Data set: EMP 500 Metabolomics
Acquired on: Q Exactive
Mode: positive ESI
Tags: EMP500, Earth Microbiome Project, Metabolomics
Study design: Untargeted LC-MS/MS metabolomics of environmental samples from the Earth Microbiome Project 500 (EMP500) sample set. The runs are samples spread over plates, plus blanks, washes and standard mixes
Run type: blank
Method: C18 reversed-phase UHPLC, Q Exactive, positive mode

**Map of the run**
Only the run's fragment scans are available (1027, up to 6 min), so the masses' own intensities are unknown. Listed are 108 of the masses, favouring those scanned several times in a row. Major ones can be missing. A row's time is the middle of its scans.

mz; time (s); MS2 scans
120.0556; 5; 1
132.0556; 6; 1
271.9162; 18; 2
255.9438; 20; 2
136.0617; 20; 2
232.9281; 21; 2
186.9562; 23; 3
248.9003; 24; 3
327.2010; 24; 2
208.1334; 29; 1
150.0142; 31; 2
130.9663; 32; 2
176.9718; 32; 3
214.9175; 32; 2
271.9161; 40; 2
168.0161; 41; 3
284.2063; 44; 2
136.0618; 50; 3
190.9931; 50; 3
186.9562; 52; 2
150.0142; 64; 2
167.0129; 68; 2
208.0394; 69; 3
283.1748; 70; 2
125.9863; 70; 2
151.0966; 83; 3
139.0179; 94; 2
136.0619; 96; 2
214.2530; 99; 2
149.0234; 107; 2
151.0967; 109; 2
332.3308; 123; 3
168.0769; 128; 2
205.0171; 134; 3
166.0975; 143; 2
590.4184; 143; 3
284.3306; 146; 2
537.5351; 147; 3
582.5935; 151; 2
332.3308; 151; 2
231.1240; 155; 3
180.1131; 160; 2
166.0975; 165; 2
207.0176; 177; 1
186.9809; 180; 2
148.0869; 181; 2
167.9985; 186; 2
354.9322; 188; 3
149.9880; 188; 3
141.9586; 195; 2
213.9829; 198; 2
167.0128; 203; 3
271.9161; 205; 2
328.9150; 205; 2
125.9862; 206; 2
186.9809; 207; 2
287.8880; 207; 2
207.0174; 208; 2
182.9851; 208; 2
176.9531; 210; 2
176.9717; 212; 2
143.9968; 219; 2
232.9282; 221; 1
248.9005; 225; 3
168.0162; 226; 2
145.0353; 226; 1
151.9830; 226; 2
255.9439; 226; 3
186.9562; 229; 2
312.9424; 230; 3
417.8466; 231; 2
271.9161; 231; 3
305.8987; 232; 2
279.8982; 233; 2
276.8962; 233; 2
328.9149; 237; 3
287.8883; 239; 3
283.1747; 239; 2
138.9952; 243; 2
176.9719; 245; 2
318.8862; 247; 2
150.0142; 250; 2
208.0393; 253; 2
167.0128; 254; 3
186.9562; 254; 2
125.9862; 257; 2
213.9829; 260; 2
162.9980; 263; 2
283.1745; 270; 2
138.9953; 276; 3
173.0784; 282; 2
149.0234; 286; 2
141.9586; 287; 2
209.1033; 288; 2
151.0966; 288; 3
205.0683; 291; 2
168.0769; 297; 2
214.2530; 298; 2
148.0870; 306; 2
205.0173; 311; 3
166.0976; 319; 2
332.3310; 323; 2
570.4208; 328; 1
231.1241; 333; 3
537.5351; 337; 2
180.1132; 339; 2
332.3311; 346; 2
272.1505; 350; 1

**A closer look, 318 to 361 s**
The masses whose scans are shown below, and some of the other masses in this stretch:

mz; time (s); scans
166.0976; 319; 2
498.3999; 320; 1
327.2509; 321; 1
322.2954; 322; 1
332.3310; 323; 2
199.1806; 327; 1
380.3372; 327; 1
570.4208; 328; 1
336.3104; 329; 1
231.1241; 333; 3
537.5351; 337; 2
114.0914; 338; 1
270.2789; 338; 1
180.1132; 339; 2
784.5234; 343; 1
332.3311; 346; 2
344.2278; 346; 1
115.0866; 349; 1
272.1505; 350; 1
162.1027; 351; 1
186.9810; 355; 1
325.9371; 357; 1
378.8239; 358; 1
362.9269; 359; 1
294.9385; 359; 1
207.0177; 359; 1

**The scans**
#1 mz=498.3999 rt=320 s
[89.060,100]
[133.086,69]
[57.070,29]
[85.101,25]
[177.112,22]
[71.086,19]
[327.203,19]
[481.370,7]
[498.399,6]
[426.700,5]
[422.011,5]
[M+NH4]+ of C25H52O8; a weak lead is CCCCCCCCCCCOCCOCCOCCOCCOCCOCCOCCO or something close to it. (p = 0.70). Class: Organooxygen compounds.
Peak formulas, by exact mass:
- 57.070 C4H9+
- 71.086 C5H11+
- 85.101 C6H13+
- 89.060 C4H9O2+
- 133.086 C6H13O3+
- 177.112 C8H17O4+
- 498.399 C25H56NO8+ precursor

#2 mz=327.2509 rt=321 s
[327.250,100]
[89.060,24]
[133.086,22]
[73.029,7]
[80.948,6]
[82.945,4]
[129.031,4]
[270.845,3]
[M+Na]+ of C17H36O4; a weak lead is 2-[2-(2-undecoxyethoxy)ethoxy]ethanol, CCCCCCCCCCCOCCOCCOCCO or something close to it. Another ion of the same compound would help confirm this. (p = 0.67).
Peak formulas, by exact mass:
- 73.029 C3H5O2+
- 327.250 C17H36NaO4+ precursor

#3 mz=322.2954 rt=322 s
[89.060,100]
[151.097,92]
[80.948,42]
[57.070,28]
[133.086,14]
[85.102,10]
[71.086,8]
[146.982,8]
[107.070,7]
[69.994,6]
Elutes with scan 2, and together they fit one molecule, C17H36O4, as [M+Na]+ there and [M+NH4]+ here. Likely 2-[2-(2-undecoxyethoxy)ethoxy]ethanol, CCCCCCCCCCCOCCOCCOCCO or a close isomer (C17H36O4, [M+NH4]+). (p = 0.71).
Peak formulas, by exact mass:
- 57.070 C4H9+
- 71.086 C5H11+
- 85.102 C6H13+
- 107.070 C4H11O3+
- 151.097 C6H15O4+ (loss of C11H25N)

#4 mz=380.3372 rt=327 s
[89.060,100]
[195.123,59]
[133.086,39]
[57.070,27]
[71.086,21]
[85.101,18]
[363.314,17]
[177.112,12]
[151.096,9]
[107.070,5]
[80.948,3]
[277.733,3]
Likely 3,6,9,12-Tetraoxatetracosan-1-ol, CCCCCCCCCCCCOCCOCCOCCOCCO or a close isomer (C20H42O5, [M+NH4]+). (p = 0.80).
Peak formulas, by exact mass:
- 57.070 C4H9+
- 71.086 C5H11+
- 85.101 C6H13+
- 107.070 C4H11O3+
- 151.096 C6H15O4+
- 195.123 C8H19O5+ (loss of C12H27N)

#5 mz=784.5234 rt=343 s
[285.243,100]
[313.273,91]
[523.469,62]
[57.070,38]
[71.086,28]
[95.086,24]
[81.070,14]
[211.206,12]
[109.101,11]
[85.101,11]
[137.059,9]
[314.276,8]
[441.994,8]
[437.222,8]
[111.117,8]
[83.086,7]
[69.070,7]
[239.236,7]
C39H78NO12S+; most likely C39H74O12S as [M+NH4]+. No structure assigned. (p = 0.95).
Peak formulas, by exact mass:
- 57.070 C4H9+
- 69.070 C5H9+
- 71.086 C5H11+
- 81.070 C6H9+
- 83.086 C6H11+
- 85.101 C6H13+
- 95.086 C7H11+
- 109.101 C8H13+
- 111.117 C8H15+
- 137.059 C8H9O2+
- 211.206 C14H27O+
- 285.243 C17H33O3+
- 313.273 C19H37O3+
- 437.222 C20H37O8S+

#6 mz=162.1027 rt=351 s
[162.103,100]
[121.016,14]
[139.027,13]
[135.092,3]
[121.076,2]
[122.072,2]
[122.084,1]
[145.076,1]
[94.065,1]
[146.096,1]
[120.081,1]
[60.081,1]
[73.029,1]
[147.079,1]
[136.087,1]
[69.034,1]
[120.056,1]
Best ion formula, uncertain: C9H12N3+. Another ion of the same compound would help confirm this.

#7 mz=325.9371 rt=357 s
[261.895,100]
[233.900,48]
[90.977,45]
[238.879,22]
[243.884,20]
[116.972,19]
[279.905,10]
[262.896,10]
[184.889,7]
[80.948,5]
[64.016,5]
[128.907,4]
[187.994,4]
Reads as inorganic or metal-containing ion. (p = 0.80)

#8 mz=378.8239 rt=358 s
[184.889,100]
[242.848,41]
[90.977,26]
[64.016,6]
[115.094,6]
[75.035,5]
Reads as inorganic or metal-containing ion. (p = 0.80)

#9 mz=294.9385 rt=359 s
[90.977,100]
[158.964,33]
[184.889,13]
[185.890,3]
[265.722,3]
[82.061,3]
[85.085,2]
Reads as salt cluster ion. (p = 0.80)

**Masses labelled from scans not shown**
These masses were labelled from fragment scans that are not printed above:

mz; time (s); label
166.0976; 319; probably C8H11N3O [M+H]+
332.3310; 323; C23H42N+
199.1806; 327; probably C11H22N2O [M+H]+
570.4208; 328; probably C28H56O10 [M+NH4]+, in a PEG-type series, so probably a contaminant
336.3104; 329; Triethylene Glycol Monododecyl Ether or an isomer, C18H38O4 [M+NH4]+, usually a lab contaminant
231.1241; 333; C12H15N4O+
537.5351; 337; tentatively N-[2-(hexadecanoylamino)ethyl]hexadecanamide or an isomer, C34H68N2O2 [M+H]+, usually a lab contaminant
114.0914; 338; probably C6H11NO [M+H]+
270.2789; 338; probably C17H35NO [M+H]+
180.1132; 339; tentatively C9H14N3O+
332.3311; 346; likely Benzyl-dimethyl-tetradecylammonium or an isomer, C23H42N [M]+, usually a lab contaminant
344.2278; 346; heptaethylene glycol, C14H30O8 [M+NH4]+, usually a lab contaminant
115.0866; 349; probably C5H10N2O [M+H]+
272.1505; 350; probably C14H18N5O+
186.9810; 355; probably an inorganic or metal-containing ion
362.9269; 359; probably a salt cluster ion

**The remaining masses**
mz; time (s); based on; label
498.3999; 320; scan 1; tentatively CCCCCCCCCCCOCCOCCOCCOCCOCCOCCOCCO or an isomer, C25H52O8 [M+NH4]+, usually a lab contaminant
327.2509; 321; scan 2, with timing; probably [M+Na]+ of the molecule that gives 322.2954 (likely 2-[2-(2-undecoxyethoxy)ethoxy]ethanol or an isomer), usually a lab contaminant
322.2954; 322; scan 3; likely 2-[2-(2-undecoxyethoxy)ethoxy]ethanol or an isomer, C17H36O4 [M+NH4]+, usually a lab contaminant
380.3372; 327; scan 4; likely 3,6,9,12-Tetraoxatetracosan-1-ol or an isomer, C20H42O5 [M+NH4]+, usually a lab contaminant
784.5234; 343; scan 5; probably C39H74O12S [M+NH4]+
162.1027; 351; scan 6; tentatively C9H12N3+
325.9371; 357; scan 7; probably an inorganic or metal-containing ion
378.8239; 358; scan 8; probably an inorganic or metal-containing ion
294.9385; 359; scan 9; probably a salt cluster ion
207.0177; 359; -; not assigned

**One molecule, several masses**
- At 322 s, 2 masses probably come from one molecule, likely 2-[2-(2-undecoxyethoxy)ethoxy]ethanol or an isomer (C17H36O4), usually a lab contaminant: 322.2954 [M+NH4]+ and 327.2509 [M+Na]+.